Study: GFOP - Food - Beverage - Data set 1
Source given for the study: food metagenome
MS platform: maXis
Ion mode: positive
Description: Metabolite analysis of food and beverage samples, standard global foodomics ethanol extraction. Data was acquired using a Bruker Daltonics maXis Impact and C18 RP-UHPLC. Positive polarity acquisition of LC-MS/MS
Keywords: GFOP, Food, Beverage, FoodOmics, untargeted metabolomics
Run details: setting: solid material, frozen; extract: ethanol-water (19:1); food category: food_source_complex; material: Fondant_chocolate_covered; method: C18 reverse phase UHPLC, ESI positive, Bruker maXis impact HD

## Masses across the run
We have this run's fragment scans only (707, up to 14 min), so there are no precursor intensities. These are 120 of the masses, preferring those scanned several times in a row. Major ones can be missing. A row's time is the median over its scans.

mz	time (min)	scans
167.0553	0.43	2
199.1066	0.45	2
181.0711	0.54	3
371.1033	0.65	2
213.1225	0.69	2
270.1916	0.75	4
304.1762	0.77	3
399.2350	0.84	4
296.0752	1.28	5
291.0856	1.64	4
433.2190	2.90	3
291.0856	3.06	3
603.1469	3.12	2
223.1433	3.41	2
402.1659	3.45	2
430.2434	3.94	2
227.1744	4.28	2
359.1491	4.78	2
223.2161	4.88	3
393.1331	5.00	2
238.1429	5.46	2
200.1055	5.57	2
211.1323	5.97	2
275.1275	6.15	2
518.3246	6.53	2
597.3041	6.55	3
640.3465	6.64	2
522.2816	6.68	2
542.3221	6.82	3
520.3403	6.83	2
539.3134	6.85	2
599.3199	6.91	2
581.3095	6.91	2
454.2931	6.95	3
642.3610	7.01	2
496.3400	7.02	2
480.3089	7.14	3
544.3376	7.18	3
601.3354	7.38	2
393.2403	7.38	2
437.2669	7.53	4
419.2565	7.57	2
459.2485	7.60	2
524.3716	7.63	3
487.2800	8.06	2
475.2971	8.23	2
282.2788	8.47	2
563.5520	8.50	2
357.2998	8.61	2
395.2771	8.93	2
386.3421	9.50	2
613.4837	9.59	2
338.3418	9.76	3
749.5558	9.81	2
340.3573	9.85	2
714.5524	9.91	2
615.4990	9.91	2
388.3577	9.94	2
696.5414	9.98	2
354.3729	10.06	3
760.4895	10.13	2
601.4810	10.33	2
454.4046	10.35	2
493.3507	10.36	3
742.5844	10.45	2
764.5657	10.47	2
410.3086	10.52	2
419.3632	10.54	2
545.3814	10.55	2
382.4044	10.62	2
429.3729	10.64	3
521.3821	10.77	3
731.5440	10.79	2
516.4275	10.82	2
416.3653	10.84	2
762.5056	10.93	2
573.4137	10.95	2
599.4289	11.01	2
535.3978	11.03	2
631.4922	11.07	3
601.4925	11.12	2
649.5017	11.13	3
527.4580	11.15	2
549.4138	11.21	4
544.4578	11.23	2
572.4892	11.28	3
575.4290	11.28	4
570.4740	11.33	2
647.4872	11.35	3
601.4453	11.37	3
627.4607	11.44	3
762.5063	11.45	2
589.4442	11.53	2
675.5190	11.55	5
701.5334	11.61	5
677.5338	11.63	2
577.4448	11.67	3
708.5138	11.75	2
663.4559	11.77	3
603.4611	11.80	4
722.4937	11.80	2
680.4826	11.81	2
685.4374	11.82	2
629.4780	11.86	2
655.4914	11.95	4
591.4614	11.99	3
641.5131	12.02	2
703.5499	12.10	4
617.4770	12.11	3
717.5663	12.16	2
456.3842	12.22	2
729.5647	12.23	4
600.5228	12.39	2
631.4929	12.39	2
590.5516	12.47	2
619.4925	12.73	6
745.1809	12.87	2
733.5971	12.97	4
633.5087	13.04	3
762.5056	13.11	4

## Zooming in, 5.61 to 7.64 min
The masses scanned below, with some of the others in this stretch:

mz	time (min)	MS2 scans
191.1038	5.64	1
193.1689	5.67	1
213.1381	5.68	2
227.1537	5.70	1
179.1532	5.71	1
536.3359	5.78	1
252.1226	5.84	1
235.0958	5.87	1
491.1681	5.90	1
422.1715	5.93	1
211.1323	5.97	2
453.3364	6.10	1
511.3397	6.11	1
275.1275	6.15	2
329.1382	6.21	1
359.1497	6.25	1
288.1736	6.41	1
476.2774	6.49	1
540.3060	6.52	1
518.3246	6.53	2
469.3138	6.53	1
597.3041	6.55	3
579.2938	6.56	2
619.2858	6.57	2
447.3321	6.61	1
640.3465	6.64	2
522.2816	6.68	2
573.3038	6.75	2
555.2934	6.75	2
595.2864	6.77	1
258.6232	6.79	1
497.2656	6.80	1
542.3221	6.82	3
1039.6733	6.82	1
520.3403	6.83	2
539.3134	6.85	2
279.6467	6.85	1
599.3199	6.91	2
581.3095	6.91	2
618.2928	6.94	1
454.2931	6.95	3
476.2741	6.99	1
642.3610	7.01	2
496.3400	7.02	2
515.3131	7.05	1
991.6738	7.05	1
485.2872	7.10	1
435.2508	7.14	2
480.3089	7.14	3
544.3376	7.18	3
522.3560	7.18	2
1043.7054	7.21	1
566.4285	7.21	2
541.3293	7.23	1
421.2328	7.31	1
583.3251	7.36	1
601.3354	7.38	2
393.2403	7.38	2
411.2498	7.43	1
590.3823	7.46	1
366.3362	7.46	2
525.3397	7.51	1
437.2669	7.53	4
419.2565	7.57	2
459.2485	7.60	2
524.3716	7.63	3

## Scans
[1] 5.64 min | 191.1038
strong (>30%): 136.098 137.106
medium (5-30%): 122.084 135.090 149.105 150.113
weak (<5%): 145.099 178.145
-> By mass alone: 137.106 C8H13N2+, 135.090 C8H11N2+. No confident formula. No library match.

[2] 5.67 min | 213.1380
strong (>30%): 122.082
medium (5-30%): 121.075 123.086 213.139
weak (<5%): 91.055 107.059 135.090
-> Likely formula C14H16N2 ([M+H]+, ion C14H17N2+). (p = 1.00).
Annotated peaks:
  m/z 121.075 C7H9N2+
  m/z 122.082 C7H10N2+•
  m/z 135.090 C8H11N2+
  m/z 213.139 precursor
Possible structures for C14H16N2 [M+H]+ (probability):
  3,5-dimethyl-2-(2-phenylethyl)pyrazine, Cc1cnc(CCc2ccccc2)c(C)n1: 0.09
  2,5-dimethyl-3-(2-phenylethyl)pyrazine, Cc1cnc(C)c(CCc2ccccc2)n1 (in silico): 0.03
  something else: 0.88

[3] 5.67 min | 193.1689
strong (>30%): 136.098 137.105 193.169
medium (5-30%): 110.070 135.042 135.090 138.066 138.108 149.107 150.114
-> Likely formula C12H20N2 ([M+H]+, ion C12H21N2+). (p = 0.98). Class: Diazines.
Annotated peaks:
  m/z 135.090 C8H11N2+
  m/z 136.098 C8H12N2+•
  m/z 137.105 C8H13N2+
  m/z 149.107 C9H13N2+
  m/z 193.169 precursor
Possible structures for C12H20N2 [M+H]+ (probability):
  Pyrazine, trimethyl(3-methylbutyl)-, Cc1nc(C)c(CCC(C)C)nc1C: 0.49
  2,3,5-Trimethyl-6-(2-methylbutyl)pyrazine, CCC(C)Cc1nc(C)c(C)nc1C: 0.15
  something else: 0.36

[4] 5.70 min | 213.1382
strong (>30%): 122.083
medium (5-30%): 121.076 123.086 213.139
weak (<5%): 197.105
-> Likely formula C14H16N2 ([M+H]+, ion C14H17N2+). (p = 1.00).
Annotated peaks:
  m/z 121.076 C7H9N2+
  m/z 122.083 C7H10N2+•
  m/z 197.105 C13H13N2+
  m/z 213.139 precursor
Possible structures for C14H16N2 [M+H]+ (probability):
  3,5-dimethyl-2-(2-phenylethyl)pyrazine, Cc1cnc(CCc2ccccc2)c(C)n1: 0.09
  2,5-dimethyl-3-(2-phenylethyl)pyrazine, Cc1cnc(C)c(CCc2ccccc2)n1 (in silico): 0.03
  something else: 0.88

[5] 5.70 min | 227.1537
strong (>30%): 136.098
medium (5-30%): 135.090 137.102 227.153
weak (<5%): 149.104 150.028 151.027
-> Likely formula C15H18N2 ([M+H]+, ion C15H19N2+). (p = 1.00).
Annotated peaks:
  m/z 135.090 C8H11N2+
  m/z 136.098 C8H12N2+•
  m/z 227.153 precursor
Possible structures for C15H18N2 [M+H]+ (probability):
  2,3,5-trimethyl-6-(2-phenylethyl)pyrazine, Cc1nc(C)c(CCc2ccccc2)nc1C: 0.22
  something else: 0.78

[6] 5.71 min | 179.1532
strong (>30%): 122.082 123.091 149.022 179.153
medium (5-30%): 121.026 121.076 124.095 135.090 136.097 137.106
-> Likely formula C11H18N2 ([M+H]+, ion C11H19N2+). (p = 0.97). Class: Diazines.
Annotated peaks:
  m/z 121.076 C7H9N2+
  m/z 122.082 C7H10N2+•
  m/z 123.091 C7H11N2+
  m/z 135.090 C8H11N2+
  m/z 137.106 C8H13N2+
  m/z 179.153 precursor
Possible structures for C11H18N2 [M+H]+ (probability):
  Cc1cnc(C)c(CCC(C)C)n1: 0.48
  3,5-dimethyl-2-(3-methylbutyl)pyrazine, Cc1cnc(CCC(C)C)c(C)n1: 0.12
  5-Isopentyl-2,3-dimethylpyrazine, Cc1ncc(CCC(C)C)nc1C: 0.04
  something else: 0.36

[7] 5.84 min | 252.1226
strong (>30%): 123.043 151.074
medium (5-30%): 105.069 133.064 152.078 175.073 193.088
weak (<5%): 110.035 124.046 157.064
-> The ion is C13H18NO4+. (p = 1.00). Class: Phenol esters.
Annotated peaks:
  m/z 105.069 C8H9+
  m/z 123.043 C7H7O2+
  m/z 133.064 C9H9O+
  m/z 151.074 C9H11O2+
  m/z 157.064 C11H9O+
  m/z 175.073 C11H11O2+
Possible structures for C13H14O4 [M+NH4]+ (probability):
  4-Allyl-1,2-diacetoxybenzene, C=CCc1ccc(OC(C)=O)c(OC(C)=O)c1: 0.35
  (2-acetyloxy-3-prop-2-enylphenyl) acetate, C=CCc1cccc(OC(C)=O)c1OC(C)=O: 0.05
  something else: 0.60

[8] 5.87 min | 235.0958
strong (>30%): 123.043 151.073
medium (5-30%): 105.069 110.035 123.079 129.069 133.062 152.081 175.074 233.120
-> Likely formula C13H14O4 ([M+H]+, ion C13H15O4+). (p = 0.95). Class: Phenol esters.
Annotated peaks:
  m/z 105.069 C8H9+
  m/z 110.035 C6H6O2+•
  m/z 123.043 C7H7O2+
  m/z 123.079 C8H11O+
  m/z 129.069 C10H9+
  m/z 151.073 C9H11O2+
  m/z 152.081 C9H12O2+•
  m/z 175.074 C11H11O2+
Possible structures for C13H14O4 [M+H]+ (probability):
  [2-acetyloxy-4-[(E)-prop-1-enyl]phenyl] acetate, CC=Cc1ccc(OC(C)=O)c(OC(C)=O)c1: 0.16
  (2-acetyloxy-3-prop-2-enylphenyl) acetate, C=CCc1cccc(OC(C)=O)c1OC(C)=O: 0.07
  (4-acetyl-3-hydroxy-2-prop-2-enylphenyl) acetate, C=CCc1c(OC(C)=O)ccc(C(C)=O)c1O: 0.03
  something else: 0.74

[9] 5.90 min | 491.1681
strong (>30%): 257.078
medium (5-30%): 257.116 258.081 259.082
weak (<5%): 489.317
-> Appears at about the same time as scan 8, and together they fit one molecule, C13H14O4, as [M+H]+ there and [2M+Na]+ here. That would make the ion C26H28NaO8+.
Annotated peaks:
  m/z 257.116 C16H17O3+

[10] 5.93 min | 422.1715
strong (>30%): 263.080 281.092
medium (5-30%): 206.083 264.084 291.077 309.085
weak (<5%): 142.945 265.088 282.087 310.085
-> Likely formula C23H23N3O5 ([M+H]+, ion C23H24N3O5+). (p = 0.90). Class: Harmala alkaloids.
Annotated peaks:
  m/z 263.080 C16H11N2O2+
  m/z 281.092 C21H13O+
  m/z 309.085 C17H13N2O4+
  m/z 310.085 C21H12NO2+
Possible structures for C23H23N3O5 [M+H]+ (probability):
  CC(C)CC(NC(=O)c1cc2c([nH]c3ccccc32)c(-c2ccc(CO)o2)n1)C(=O)O (in silico): 0.11
  CCC(C)C(NC(=O)c1cc2c([nH]c3ccccc32)c(-c2ccc(CO)o2)n1)C(=O)O (in silico): 0.08
  something else: 0.81

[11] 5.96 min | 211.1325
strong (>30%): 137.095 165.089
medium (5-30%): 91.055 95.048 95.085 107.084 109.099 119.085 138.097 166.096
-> Likely formula C12H18O3 ([M+H]+, ion C12H19O3+). (p = 0.95).
Annotated peaks:
  m/z 95.048 C6H7O+
  m/z 95.085 C7H11+
  m/z 107.084 C8H11+
  m/z 109.099 C8H13+
  m/z 119.085 C9H11+
  m/z 137.095 C9H13O+
  m/z 165.089 C10H13O2+

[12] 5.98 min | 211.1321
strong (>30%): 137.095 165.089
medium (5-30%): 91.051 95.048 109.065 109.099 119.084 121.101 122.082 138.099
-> Likely formula C12H18O3 ([M+H]+, ion C12H19O3+). (p = 0.95).
Annotated peaks:
  m/z 95.048 C6H7O+
  m/z 109.065 C7H9O+
  m/z 109.099 C8H13+
  m/z 119.084 C9H11+
  m/z 137.095 C9H13O+
  m/z 165.089 C10H13O2+

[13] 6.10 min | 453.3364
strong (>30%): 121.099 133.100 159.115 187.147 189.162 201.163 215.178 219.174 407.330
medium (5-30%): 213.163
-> The ion is C30H45O3+. (p = 1.00). Class: Prenol lipids.
Annotated peaks:
  m/z 121.099 C9H13+
  m/z 133.100 C10H13+
  m/z 159.115 C12H15+
  m/z 187.147 C14H19+
  m/z 189.162 C14H21+
  m/z 201.163 C15H21+
  m/z 215.178 C16H23+
  m/z 219.174 C15H23O+

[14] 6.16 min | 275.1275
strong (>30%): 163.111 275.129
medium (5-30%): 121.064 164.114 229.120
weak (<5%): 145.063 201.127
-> The ion is C16H19O4+. (p = 0.93).
Annotated peaks:
  m/z 121.064 C8H9O+
  m/z 145.063 C10H9O+
  m/z 163.111 C11H15O+
  m/z 229.120 C15H17O2+

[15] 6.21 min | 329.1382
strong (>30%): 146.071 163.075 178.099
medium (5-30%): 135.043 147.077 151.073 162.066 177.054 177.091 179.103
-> No confident formula. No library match.

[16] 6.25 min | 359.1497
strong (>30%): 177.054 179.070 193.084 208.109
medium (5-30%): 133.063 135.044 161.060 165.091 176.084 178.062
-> Likely formula C20H22O6 ([M+H]+, ion C20H23O6+). (p = 0.75).
Annotated peaks:
  m/z 133.063 C9H9O+
  m/z 177.054 C10H9O3+
  m/z 178.062 C10H10O3+•
  m/z 193.084 C11H13O3+
  m/z 208.109 C12H16O3+•
Possible structures for C20H22O6 [M+H]+ (probability):
  COc1cc(C2Oc3cc(C(C)=O)ccc3OC2C)cc(OC)c1OC (in silico): 0.15
  something else: 0.85

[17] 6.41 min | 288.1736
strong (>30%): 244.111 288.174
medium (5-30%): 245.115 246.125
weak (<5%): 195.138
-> Ion formula probably C21H22N+. (p = 0.63).
Annotated peaks:
  m/z 244.111 C18H14N+
  m/z 246.125 C18H16N+
  m/z 288.174 precursor

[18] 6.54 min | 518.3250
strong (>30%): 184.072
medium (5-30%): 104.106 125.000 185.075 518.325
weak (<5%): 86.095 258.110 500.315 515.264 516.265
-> LPC 18:3, C26H48NO7P, [M+H]+; lysophosphatidylcholine by its class-specific fragments. Double-bond position and branching are not determined.
Annotated peaks:
  m/z 86.095 C5H12N+
  m/z 104.106 C5H14NO+
  m/z 125.000 C2H6O4P+
  m/z 184.072 C5H15NO4P+
  m/z 518.325 precursor

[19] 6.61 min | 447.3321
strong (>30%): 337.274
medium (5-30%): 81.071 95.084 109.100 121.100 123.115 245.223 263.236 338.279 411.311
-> Likely formula C24H46O7 ([M+H]+, ion C24H47O7+).

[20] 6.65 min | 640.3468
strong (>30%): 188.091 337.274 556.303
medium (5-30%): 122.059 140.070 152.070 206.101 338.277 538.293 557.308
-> Likely formula C29H54NO12P ([M+H]+, ion C29H55NO12P+). (p = 0.98). Class: Glycerophospholipids.
Annotated peaks:
  m/z 122.059 C7H8NO+
  m/z 140.070 C7H10NO2+
  m/z 152.070 C8H10NO2+
  m/z 188.091 C8H14NO4+
  m/z 206.101 C8H16NO5+
  m/z 337.274 C24H35N+•
Possible structures for C29H54NO12P [M+H]+ (probability):
  CCCCCC=CCC=CCCCCCCCC(=O)OCC(O)COP(=O)(O)OCCNCC1(O)OCC(O)C(O)C1O: 0.44
  CCCCCC=CCC=CCCCCCCCC(=O)OC(CO)COP(=O)(O)OCCNCC1(O)OCC(O)C(O)C1O: 0.27
  Hexosyl LPE 18:2, CCCCCC=CCC=CCCCCCCCC(=O)OC(CO)COP(=O)(O)OCCNC1OC(CO)C(O)C(O)C1O: 0.06
  something else: 0.23

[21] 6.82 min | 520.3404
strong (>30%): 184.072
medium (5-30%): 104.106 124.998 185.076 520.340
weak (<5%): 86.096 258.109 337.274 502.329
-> [M+H]+ of LPC 18:2, C26H50NO7P (rule-based lipid annotation).
Annotated peaks:
  m/z 104.106 C5H14NO+
  m/z 124.998 C2H6O4P+
  m/z 184.072 C5H15NO4P+
  m/z 520.340 precursor

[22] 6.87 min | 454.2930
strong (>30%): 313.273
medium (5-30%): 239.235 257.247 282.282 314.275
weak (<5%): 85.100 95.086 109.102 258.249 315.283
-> Lipid: LPE 16:0 (C21H44NO7P, [M+H]+).
Annotated peaks:
  m/z 85.100 C6H13+
  m/z 239.235 C16H31O+
  m/z 313.273 C19H37O3+

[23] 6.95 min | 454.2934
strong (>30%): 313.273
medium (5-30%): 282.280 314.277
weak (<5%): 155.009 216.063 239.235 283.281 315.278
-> lysophosphatidylethanolamine; LPE 16:0; C21H44NO7P; [M+H]+.
Annotated peaks:
  m/z 155.009 C3H8O5P+
  m/z 239.235 C16H31O+

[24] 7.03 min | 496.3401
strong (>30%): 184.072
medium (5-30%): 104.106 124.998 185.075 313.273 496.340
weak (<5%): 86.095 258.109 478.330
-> [M+H]+ of LPC 16:0, C24H50NO7P (rule-based lipid annotation).
Annotated peaks:
  m/z 86.095 C5H12N+
  m/z 104.106 C5H14NO+
  m/z 124.998 C2H6O4P+
  m/z 184.072 C5H15NO4P+
  m/z 496.340 precursor

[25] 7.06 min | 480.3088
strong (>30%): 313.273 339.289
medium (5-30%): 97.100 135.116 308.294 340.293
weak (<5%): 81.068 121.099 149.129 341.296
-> [M+H]+ of LPE 18:1, C23H46NO7P (rule-based lipid annotation).
Annotated peaks:
  m/z 81.068 C6H9+
  m/z 97.100 C7H13+
  m/z 135.116 C10H15+
  m/z 308.294 C20H38NO+
  m/z 313.273 C22H35N+•

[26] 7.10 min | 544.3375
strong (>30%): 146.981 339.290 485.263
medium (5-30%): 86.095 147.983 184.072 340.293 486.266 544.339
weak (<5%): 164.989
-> Likely formula C26H52NO7P ([M+Na]+, ion C26H52NNaO7P+). (p = 0.97). Class: Glycerophospholipids.
Annotated peaks:
  m/z 86.095 C5H12N+
  m/z 146.981 C2H5NaO4P+
  m/z 339.290 C24H37N+•
  m/z 485.263 C23H43NaO7P+
  m/z 544.339 precursor

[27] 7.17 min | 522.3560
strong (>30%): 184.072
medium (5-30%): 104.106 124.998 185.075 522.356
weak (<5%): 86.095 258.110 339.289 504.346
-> Elutes with scan 26, and together they fit one molecule, C26H52NO7P, as [M+Na]+ there and [M+H]+ here. [M+H]+ of LPC 18:1, C26H52NO7P (rule-based lipid annotation).
Annotated peaks:
  m/z 104.106 C5H14NO+
  m/z 124.998 C2H6O4P+
  m/z 184.072 C5H15NO4P+
  m/z 522.356 precursor

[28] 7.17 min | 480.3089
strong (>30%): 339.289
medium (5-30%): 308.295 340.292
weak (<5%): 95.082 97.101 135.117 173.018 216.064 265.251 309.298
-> Fragments are those of a lysophosphatidylethanolamine. Mass fits LPE 18:1, C23H46NO7P, as [M+H]+. Double-bond position and branching are not determined.

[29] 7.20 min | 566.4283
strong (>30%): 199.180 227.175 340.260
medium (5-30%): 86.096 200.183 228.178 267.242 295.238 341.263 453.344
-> Likely formula C30H55N5O5 ([M+H]+, ion C30H56N5O5+). (p = 0.99). Class: Carboxylic acids and derivatives.
Annotated peaks:
  m/z 86.096 C5H12N+
  m/z 199.180 C11H23N2O+
  m/z 227.175 C12H23N2O2+
  m/z 267.242 C16H31N2O+
  m/z 295.238 C22H31+
  m/z 453.344 C29H45N2O2+
Possible structures for C30H55N5O5 [M+H]+ (probability):
  CC(C)CC1NC(=O)C(CC(C)C)NC(=O)C(CC(C)C)NC(=O)C(CC(C)C)NC(=O)C(CC(C)C)NC1=O: 0.19
  Viscumamide, CCC(C)C1NC(=O)C(CC(C)C)NC(=O)C(C(C)CC)NC(=O)C(CC(C)C)NC(=O)C(CC(C)C)NC1=O: 0.13
  Clavatustide C, CCC(C)C1NC(=O)C(CC(C)C)NC(=O)C(CC(C)C)NC(=O)C(CC(C)C)NC(=O)C(C(C)CC)NC1=O: 0.07
  Cyclo-(L-Ile-Leu-Leu-Leu-Leu), CCC(C)C1NC(=O)C(CC(C)C)NC(=O)C(CC(C)C)NC(=O)C(CC(C)C)NC(=O)C(CC(C)C)NC1=O: 0.07
  something else: 0.54

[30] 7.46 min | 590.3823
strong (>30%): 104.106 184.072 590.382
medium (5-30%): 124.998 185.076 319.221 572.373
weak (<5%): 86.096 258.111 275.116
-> Likely formula C30H56NO8P ([M+H]+, ion C30H57NO8P+). (p = 0.98). Class: Glycerophospholipids.
Annotated peaks:
  m/z 86.096 C5H12N+
  m/z 104.106 C5H14NO+
  m/z 124.998 C2H6O4P+
  m/z 184.072 C5H15NO4P+
  m/z 590.382 precursor
Possible structures for C30H56NO8P [M+H]+ (probability):
  CCCCCc1oc(CCCCCCCCCCC(=O)OCC(O)COP(=O)([O-])OCC[N+](C)(C)C)c(C)c1C (in silico): 0.13
  CCCCCc1oc(CCCCCCCCCCC(=O)OC(CO)COP(=O)([O-])OCC[N+](C)(C)C)c(C)c1C (in silico): 0.07
  something else: 0.80

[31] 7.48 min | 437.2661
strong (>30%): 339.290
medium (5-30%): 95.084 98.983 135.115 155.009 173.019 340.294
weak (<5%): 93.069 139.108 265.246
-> The ion is C21H42O7P+.

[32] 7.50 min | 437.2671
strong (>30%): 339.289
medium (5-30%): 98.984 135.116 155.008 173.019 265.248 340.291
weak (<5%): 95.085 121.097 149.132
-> The ion is C21H42O7P+. A better scan would help confirm this.

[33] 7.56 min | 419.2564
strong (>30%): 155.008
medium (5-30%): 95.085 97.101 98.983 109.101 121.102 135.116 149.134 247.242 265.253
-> The ion is C21H40O6P+. (p = 0.95). Class: Glycerophospholipids.
Annotated peaks:
  m/z 95.085 C7H11+
  m/z 97.101 C7H13+
  m/z 98.983 H4O4P+
  m/z 109.101 C8H13+
  m/z 135.116 C10H15+
  m/z 155.008 C3H8O5P+

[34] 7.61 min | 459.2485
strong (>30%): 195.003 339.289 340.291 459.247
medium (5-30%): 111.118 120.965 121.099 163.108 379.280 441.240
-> The ion is C21H41NaO7P+.

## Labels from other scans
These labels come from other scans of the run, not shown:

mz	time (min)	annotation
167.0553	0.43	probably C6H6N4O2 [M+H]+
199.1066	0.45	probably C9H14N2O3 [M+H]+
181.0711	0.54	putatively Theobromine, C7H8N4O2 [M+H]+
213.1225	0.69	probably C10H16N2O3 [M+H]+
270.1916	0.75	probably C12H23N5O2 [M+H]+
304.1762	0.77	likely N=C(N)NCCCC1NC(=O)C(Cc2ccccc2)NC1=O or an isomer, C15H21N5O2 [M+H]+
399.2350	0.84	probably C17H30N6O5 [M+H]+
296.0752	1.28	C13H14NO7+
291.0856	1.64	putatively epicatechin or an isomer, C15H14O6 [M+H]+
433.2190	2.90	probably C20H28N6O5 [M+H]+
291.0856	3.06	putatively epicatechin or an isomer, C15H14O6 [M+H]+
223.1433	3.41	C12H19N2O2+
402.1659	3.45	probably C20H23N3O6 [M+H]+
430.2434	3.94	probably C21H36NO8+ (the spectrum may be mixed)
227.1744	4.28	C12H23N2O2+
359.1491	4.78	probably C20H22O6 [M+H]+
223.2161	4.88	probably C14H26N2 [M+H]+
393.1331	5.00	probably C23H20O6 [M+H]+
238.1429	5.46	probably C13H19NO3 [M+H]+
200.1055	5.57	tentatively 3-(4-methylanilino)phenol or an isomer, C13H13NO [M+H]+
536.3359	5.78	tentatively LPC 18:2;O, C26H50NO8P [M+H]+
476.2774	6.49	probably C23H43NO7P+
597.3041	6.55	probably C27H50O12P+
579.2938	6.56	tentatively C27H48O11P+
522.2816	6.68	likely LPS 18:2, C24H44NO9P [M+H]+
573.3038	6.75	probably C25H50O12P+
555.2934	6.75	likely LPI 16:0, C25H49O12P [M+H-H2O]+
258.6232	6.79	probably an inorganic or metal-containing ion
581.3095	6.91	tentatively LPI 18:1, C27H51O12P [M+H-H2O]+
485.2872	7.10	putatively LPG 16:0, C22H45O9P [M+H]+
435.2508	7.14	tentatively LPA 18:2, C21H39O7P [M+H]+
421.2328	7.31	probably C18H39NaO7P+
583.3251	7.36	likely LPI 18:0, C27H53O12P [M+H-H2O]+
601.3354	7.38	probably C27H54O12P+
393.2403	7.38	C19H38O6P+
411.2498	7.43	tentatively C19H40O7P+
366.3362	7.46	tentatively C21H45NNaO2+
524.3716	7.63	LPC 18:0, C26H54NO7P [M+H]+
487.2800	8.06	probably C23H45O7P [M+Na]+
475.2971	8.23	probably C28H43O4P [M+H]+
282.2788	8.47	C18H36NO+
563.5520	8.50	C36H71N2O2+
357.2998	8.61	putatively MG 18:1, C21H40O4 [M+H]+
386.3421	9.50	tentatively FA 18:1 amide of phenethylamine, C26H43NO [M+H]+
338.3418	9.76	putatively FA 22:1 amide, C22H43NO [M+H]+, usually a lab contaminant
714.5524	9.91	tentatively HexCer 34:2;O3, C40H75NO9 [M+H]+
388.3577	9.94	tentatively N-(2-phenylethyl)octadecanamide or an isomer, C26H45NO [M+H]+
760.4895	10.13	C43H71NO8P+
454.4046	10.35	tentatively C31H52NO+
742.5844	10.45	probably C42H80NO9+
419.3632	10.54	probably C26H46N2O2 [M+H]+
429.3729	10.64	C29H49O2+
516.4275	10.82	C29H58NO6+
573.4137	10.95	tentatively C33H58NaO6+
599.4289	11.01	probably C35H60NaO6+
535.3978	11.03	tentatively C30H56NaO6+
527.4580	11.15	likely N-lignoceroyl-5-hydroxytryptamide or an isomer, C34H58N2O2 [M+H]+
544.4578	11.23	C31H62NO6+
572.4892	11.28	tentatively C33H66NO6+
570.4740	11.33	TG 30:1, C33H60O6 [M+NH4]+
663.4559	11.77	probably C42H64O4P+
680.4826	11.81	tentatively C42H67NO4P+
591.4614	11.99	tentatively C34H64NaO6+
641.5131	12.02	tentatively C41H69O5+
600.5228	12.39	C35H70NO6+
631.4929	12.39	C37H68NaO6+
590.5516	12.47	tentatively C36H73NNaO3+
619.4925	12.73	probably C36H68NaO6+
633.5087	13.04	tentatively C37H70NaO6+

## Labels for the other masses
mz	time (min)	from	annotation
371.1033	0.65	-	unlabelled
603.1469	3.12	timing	probably [2M+Na]+ of the molecule that gives 291.0856 (putatively epicatechin or an isomer)
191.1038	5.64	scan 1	unlabelled
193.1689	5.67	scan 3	probably C12H20N2 [M+H]+
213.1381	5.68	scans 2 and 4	probably C14H16N2 [M+H]+
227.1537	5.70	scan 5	probably C15H18N2 [M+H]+
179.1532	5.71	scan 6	probably C11H18N2 [M+H]+
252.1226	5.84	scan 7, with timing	probably [M+NH4]+ of the molecule that gives 235.0958 (C13H14O4)
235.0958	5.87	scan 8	probably C13H14O4 [M+H]+
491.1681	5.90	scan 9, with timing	probably [2M+Na]+ of the molecule that gives 235.0958 (C13H14O4)
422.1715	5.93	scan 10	probably C23H23N3O5 [M+H]+
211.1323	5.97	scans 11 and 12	probably C12H18O3 [M+H]+
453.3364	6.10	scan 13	C30H45O3+
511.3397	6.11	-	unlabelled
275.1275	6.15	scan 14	C16H19O4+
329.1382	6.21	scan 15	unlabelled
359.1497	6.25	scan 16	probably C20H22O6 [M+H]+
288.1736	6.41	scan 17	tentatively C21H22N+
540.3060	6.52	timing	probably [M+Na]+ of the molecule that gives 518.3246 (LPC 18:3)
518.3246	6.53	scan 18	LPC 18:3, C26H48NO7P [M+H]+
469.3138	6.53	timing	probably [M+Na]+ of the molecule that gives 447.3321 (C24H46O7)
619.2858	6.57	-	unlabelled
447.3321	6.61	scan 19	probably C24H46O7 [M+H]+
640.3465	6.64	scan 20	probably C29H54NO12P [M+H]+
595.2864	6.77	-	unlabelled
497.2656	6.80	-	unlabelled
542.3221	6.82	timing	probably [M+Na]+ of the molecule that gives 520.3403 (LPC 18:2)
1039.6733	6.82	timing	probably [2M+H]+ of the molecule that gives 520.3403 (LPC 18:2)
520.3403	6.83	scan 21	LPC 18:2, C26H50NO7P [M+H]+
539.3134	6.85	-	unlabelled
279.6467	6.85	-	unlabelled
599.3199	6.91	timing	probably [M+H]+ of the molecule that gives 581.3095 (tentatively LPI 18:1)
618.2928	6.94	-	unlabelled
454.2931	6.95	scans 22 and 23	LPE 16:0, C21H44NO7P [M+H]+
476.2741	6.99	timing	probably [M+Na]+ of the molecule that gives 454.2931 (LPE 16:0)
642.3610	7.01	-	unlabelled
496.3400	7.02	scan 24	LPC 16:0, C24H50NO7P [M+H]+
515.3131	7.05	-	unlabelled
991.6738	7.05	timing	probably [2M+H]+ of the molecule that gives 496.3400 (LPC 16:0)
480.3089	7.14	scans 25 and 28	LPE 18:1, C23H46NO7P [M+H]+
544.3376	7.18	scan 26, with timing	probably [M+Na]+ of the molecule that gives 522.3560 (LPC 18:1)
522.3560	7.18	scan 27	LPC 18:1, C26H52NO7P [M+H]+
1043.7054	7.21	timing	probably [2M+H]+ of the molecule that gives 522.3560 (LPC 18:1)
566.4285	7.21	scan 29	probably C30H55N5O5 [M+H]+
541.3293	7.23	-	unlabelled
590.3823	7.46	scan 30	probably C30H56NO8P [M+H]+
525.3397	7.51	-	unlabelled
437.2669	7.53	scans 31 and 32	probably C21H42O7P+
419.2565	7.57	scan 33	C21H40O6P+
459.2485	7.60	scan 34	probably C21H41NaO7P+
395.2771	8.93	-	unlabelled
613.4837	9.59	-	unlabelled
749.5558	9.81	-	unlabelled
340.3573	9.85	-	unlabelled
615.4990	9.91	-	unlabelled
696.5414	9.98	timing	probably [M+H-H2O]+ of the molecule that gives 714.5524 (tentatively HexCer 34:2;O3)
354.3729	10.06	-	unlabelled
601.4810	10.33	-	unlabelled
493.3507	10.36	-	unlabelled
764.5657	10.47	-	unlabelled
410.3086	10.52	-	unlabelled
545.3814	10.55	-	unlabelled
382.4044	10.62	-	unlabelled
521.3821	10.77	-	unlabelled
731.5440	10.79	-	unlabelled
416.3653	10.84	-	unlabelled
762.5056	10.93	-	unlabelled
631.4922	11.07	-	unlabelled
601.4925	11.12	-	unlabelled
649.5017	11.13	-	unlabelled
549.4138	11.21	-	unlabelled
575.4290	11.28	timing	probably [M+Na]+ of the molecule that gives 570.4740 (TG 30:1)
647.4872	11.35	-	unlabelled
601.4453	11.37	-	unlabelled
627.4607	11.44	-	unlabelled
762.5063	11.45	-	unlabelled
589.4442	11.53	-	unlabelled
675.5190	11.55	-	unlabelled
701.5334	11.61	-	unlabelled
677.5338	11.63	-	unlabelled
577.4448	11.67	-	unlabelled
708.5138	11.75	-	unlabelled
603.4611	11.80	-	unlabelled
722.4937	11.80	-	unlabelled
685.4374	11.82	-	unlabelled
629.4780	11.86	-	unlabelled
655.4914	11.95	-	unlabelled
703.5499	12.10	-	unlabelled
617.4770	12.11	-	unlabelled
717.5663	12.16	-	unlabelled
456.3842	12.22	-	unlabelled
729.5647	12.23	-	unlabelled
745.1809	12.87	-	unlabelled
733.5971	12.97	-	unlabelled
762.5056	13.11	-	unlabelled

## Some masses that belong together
- At 3.06 min, 2 masses probably come from one molecule, putatively epicatechin or an isomer (C15H14O6): 291.0856 [M+H]+ and 603.1469 [2M+Na]+.
- At 5.87 min, 3 masses probably come from one molecule, C13H14O4: 235.0958 [M+H]+, 252.1226 [M+NH4]+ and 491.1681 [2M+Na]+.
- At 6.53 min, 2 masses probably come from one molecule, LPC 18:3 (C26H48NO7P): 518.3246 [M+H]+ and 540.3060 [M+Na]+.
- At 6.61 min, 2 masses probably come from one molecule, C24H46O7: 447.3321 [M+H]+ and 469.3138 [M+Na]+.
- At 6.83 min, 3 masses probably come from one molecule, LPC 18:2 (C26H50NO7P): 520.3403 [M+H]+, 542.3221 [M+Na]+ and 1039.6733 [2M+H]+.
- At 6.91 min, 2 masses probably come from one molecule, tentatively LPI 18:1 (C27H51O12P): 581.3095 [M+H-H2O]+ and 599.3199 [M+H]+.
- At 6.95 min, 2 masses probably come from one molecule, LPE 16:0 (C21H44NO7P): 454.2931 [M+H]+ and 476.2741 [M+Na]+.
- At 7.02 min, 2 masses probably come from one molecule, LPC 16:0 (C24H50NO7P): 496.3400 [M+H]+ and 991.6738 [2M+H]+.
- At 7.18 min, 3 masses probably come from one molecule, LPC 18:1 (C26H52NO7P): 522.3560 [M+H]+, 544.3376 [M+Na]+ and 1043.7054 [2M+H]+.
- At 9.91 min, 2 masses probably come from one molecule, tentatively HexCer 34:2;O3 (C40H75NO9): 714.5524 [M+H]+ and 696.5414 [M+H-H2O]+.
- At 11.33 min, 2 masses probably come from one molecule, TG 30:1 (C33H60O6): 570.4740 [M+NH4]+ and 575.4290 [M+Na]+.